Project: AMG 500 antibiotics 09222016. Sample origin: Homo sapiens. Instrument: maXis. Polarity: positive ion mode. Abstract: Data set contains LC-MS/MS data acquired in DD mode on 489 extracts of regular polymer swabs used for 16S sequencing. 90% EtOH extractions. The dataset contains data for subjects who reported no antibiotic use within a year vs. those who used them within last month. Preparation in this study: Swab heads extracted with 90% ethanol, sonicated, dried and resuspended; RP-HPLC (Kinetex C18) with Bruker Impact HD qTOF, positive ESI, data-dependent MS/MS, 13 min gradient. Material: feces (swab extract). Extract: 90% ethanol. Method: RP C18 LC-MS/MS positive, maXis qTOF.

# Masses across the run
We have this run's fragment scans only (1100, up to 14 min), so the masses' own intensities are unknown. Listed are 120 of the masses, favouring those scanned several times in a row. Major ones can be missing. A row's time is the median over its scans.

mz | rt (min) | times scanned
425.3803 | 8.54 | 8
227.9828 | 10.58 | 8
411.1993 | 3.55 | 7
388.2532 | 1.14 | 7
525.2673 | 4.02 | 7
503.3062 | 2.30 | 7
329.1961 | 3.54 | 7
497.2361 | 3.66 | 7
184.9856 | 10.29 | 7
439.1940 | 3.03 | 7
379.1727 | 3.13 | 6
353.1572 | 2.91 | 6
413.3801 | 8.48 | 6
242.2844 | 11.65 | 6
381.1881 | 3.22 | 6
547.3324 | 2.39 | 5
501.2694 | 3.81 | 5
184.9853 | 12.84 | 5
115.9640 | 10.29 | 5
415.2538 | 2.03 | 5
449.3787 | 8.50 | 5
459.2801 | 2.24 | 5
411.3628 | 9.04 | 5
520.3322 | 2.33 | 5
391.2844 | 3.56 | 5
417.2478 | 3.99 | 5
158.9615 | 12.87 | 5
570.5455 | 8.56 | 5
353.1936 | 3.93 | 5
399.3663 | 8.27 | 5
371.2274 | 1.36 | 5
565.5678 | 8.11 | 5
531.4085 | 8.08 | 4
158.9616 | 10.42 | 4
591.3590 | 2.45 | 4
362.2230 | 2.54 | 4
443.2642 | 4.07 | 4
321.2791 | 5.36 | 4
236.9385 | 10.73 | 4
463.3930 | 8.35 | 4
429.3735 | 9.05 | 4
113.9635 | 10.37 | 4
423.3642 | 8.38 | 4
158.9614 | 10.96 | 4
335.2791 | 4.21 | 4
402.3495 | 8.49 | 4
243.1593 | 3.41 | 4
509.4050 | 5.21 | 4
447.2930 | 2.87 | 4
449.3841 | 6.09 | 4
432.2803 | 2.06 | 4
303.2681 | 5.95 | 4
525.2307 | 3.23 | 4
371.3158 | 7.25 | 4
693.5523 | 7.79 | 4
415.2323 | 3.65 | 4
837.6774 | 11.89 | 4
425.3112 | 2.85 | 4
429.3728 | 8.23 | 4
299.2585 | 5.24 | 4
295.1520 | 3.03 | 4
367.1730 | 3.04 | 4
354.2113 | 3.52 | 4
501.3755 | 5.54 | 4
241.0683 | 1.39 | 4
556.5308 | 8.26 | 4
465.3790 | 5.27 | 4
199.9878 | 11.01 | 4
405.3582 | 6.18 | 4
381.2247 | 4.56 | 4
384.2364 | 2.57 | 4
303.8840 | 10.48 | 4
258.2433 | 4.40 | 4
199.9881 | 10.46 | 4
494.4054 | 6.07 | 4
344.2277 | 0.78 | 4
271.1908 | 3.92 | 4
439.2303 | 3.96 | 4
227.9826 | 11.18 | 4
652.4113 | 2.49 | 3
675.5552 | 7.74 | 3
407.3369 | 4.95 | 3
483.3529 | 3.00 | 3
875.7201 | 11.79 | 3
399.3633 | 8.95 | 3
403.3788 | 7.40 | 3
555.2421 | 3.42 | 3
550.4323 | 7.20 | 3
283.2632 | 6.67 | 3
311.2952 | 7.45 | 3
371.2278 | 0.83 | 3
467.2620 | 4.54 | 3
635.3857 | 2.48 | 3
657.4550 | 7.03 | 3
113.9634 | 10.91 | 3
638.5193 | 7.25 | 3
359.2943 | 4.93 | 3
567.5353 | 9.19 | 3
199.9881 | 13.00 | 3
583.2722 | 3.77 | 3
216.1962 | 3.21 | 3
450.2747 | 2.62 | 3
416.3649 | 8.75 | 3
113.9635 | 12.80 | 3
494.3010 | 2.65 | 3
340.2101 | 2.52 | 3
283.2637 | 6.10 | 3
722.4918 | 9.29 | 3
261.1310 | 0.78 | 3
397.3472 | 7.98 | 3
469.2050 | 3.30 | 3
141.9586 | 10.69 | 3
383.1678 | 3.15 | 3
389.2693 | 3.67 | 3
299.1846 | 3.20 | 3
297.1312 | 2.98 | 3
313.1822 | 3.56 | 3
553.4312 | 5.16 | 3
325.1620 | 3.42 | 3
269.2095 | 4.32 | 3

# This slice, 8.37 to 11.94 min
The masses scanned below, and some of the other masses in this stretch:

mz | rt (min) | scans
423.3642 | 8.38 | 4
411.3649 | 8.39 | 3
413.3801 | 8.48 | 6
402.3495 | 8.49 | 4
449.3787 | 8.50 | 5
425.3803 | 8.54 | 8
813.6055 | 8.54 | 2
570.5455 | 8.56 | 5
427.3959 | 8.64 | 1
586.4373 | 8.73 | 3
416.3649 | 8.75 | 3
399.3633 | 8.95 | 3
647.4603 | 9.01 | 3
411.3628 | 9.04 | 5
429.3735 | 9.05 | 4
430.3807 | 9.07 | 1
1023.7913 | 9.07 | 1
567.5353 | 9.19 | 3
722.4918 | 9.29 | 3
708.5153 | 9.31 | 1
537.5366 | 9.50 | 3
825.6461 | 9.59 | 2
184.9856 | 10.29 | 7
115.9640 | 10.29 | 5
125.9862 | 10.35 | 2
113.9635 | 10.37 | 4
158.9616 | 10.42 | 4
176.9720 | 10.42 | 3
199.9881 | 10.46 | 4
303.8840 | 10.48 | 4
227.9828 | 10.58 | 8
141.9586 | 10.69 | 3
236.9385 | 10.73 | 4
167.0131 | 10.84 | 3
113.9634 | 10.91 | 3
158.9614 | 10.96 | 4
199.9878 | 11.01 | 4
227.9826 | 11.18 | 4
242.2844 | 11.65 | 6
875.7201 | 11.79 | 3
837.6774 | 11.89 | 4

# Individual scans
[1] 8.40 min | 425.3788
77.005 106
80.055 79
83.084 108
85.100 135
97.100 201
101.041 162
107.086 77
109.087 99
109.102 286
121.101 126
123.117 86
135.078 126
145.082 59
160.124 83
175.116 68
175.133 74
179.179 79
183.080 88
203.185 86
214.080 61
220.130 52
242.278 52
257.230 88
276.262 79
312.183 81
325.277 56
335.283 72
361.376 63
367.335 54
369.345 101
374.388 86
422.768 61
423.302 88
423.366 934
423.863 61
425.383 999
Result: By mass alone: 123.117 C9H15+, 121.101 C9H13+, 107.086 C8H11+.

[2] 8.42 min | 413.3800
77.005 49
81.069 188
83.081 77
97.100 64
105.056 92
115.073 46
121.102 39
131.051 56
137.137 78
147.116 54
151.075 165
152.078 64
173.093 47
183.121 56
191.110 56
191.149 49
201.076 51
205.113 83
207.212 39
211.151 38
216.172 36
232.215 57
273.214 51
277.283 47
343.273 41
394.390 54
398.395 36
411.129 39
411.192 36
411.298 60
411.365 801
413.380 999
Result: By mass alone: 147.116 C11H15+, 97.100 C7H13+.

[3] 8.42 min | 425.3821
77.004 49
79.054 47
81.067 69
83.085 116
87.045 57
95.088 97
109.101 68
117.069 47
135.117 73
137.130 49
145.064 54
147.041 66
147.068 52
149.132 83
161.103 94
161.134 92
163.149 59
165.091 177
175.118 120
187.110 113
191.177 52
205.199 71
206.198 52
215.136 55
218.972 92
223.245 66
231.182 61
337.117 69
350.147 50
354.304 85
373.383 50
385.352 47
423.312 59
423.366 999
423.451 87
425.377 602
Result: By mass alone: 163.149 C12H19+, 149.132 C11H17+, 135.117 C10H15+, 109.101 C8H13+, 87.045 C4H7O2+, 83.085 C6H11+.

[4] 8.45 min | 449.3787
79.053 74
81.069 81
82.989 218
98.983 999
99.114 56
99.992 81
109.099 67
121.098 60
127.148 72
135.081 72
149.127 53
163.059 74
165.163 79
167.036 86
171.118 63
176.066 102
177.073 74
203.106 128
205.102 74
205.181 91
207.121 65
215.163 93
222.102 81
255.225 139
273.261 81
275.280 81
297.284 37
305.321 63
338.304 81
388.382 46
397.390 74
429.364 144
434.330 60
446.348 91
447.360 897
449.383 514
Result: By mass alone: 165.163 C12H21+, 135.081 C9H11O+, 127.148 C9H19+.

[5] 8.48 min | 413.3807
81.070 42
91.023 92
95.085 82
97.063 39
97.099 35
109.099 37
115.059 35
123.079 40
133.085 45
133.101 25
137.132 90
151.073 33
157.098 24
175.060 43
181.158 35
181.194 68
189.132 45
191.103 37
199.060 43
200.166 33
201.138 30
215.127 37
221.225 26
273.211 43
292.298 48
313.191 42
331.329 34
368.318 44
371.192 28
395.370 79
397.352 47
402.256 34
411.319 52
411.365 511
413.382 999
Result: Tentative composition C26H53OS+.

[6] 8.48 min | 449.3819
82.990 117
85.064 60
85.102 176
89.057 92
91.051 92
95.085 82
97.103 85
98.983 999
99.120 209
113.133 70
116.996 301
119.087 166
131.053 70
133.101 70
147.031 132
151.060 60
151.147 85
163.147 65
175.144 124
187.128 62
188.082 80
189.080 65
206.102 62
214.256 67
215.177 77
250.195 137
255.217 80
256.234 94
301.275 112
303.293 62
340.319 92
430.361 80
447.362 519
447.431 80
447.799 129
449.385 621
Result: By mass alone: 133.101 C10H13+, 113.133 C8H17+, 85.102 C6H13+.

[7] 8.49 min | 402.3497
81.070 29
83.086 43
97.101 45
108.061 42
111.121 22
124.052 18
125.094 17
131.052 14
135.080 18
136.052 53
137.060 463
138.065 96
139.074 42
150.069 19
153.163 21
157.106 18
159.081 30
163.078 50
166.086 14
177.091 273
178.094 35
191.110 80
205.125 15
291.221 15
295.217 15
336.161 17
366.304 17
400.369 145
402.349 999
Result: By mass alone: 97.101 C7H13+, 83.086 C6H11+, 81.070 C6H9+.

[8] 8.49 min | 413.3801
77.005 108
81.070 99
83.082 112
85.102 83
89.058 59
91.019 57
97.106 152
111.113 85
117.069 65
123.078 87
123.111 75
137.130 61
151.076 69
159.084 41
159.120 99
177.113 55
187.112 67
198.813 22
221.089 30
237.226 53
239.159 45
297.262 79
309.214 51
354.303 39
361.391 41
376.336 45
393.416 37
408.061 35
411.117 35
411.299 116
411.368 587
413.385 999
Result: By mass alone: 151.076 C9H11O2+, 85.102 C6H13+, 81.070 C6H9+.

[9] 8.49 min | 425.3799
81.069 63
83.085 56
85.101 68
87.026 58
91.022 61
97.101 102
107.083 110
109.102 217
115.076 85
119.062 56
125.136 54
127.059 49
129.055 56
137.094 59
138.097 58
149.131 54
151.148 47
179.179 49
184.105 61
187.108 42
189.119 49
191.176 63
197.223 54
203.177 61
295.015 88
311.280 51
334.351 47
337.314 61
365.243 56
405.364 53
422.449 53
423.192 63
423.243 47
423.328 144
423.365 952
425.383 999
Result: By mass alone: 115.076 C6H11O2+, 109.102 C8H13+, 97.101 C7H13+, 85.101 C6H13+, 83.085 C6H11+, 81.069 C6H9+.

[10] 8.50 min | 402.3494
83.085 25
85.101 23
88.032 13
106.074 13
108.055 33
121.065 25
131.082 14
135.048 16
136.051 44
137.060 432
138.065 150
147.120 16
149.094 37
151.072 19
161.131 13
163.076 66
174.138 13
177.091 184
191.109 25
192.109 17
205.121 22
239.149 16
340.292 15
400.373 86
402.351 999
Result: By mass alone: 121.065 C8H9O+, 108.055 C5H6N3+, 85.101 C6H13+, 83.085 C6H11+.

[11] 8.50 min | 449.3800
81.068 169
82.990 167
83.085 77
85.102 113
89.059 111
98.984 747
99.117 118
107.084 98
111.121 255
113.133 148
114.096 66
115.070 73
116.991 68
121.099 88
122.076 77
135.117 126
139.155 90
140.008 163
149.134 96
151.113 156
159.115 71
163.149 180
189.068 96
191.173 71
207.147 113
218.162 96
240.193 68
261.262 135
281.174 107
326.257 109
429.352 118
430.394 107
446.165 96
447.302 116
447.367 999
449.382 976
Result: By mass alone: 151.113 C10H15O+, 135.117 C10H15+, 113.133 C8H17+, 99.117 C7H15+, 89.059 C4H9O2+, 85.102 C6H13+, 83.085 C6H11+.

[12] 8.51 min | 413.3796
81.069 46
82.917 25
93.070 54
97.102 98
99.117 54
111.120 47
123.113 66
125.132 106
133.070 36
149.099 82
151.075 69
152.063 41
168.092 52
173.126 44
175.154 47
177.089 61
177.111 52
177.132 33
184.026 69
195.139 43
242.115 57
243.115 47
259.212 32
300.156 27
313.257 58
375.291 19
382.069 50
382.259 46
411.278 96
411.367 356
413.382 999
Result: By mass alone: 125.132 C9H17+, 99.117 C7H15+, 93.070 C7H9+, 81.069 C6H9+.

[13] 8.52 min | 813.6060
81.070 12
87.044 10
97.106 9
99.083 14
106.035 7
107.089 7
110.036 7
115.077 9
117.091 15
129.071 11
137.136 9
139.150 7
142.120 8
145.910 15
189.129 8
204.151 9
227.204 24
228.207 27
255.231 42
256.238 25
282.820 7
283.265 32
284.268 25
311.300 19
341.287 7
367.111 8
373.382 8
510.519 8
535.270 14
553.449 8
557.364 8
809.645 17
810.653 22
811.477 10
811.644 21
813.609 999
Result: Tentative composition C44H86NaO11+. Another ion of the same compound would help confirm this.

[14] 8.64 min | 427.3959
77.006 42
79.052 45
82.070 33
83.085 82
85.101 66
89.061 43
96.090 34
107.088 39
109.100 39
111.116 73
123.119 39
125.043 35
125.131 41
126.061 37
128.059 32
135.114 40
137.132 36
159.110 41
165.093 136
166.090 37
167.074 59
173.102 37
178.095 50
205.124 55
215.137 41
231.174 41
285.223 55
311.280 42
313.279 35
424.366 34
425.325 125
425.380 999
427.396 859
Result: By mass alone: 85.101 C6H13+, 83.085 C6H11+. Tentative formulas, best first: C30H51O+ 0.34.

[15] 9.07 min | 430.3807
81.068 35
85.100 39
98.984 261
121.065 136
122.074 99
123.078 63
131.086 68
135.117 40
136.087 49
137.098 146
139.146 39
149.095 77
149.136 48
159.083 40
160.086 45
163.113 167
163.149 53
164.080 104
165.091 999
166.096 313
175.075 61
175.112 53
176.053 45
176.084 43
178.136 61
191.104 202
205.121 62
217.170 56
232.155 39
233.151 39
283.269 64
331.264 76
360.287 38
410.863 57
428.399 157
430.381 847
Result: By mass alone: 131.086 C10H11+, 121.065 C8H9O+.

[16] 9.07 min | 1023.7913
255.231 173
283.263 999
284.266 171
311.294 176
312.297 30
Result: Tentative composition C56H111O15+.
Ranked candidates for C56H110O15 [M+H]+: CCCCCCCCCCCCCCCC(=O)OCCOCCOCCOCCOCCOCCOCCOCCOCCOCCOCCOCCOC(=O)CCCCCCCCCCCCCCC (0.48); something else (0.52)
Peak assignments: 311.294: C20H39O2+; 283.263: C18H35O2+; 255.231: C16H31O2+

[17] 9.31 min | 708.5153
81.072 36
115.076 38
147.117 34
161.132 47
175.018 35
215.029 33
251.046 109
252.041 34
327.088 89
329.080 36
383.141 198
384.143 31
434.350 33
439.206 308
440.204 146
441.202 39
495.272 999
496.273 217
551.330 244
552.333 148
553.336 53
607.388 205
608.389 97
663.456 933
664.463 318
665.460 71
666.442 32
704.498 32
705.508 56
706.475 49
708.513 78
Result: Losses from the precursor: C2H7N to 663.456. Tentative formulas, best first: C37H75NO9P+ 0.19.

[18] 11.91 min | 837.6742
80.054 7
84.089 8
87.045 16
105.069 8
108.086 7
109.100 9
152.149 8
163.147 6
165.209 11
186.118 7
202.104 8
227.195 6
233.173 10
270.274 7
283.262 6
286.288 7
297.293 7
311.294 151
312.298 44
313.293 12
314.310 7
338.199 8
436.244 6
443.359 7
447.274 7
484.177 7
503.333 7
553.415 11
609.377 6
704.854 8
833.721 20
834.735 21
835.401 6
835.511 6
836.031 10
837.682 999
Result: Tentative composition C48H94NaO9+. Another ion of the same compound would help confirm this.
Peak assignments: 837.682: precursor; 311.294: C20H39O2+; 283.262: C18H35O2+; 109.100: C8H13+; 105.069: C8H9+; 87.045: C4H7O2+

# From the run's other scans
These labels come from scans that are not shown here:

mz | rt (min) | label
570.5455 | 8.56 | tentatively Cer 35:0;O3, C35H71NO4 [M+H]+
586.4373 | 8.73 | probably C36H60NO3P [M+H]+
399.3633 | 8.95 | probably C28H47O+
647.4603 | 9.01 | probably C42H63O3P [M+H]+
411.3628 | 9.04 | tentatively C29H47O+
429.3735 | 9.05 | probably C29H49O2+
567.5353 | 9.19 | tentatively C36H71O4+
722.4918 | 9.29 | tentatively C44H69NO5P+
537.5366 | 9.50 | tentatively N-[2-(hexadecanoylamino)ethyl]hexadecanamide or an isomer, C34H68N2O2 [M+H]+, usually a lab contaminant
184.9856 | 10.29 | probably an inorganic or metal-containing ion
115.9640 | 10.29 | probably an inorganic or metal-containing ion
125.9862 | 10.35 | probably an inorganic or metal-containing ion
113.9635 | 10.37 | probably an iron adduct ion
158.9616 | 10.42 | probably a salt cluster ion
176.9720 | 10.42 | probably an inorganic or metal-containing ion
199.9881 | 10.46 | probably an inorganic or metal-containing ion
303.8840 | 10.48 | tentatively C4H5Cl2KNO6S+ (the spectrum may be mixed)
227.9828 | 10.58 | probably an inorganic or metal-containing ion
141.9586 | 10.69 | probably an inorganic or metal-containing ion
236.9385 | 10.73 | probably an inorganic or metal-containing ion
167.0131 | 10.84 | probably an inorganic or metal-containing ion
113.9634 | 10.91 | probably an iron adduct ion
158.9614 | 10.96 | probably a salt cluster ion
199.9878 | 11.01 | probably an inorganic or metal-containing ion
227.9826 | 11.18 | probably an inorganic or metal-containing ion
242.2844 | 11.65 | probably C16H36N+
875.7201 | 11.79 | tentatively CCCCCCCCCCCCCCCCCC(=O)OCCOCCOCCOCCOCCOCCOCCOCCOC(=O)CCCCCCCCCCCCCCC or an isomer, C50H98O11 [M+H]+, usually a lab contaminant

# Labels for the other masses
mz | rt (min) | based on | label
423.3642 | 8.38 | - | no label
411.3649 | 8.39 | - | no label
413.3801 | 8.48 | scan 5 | tentatively C26H53OS+
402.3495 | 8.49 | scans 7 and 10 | no label
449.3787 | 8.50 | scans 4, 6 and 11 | no label
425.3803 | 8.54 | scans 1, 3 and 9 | no label
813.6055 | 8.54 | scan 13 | tentatively C44H86NaO11+
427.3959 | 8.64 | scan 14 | no label
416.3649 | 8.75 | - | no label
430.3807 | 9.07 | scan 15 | no label
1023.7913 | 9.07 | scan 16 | tentatively C56H111O15+
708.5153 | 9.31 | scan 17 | no label
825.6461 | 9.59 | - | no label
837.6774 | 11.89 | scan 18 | tentatively C48H94NaO9+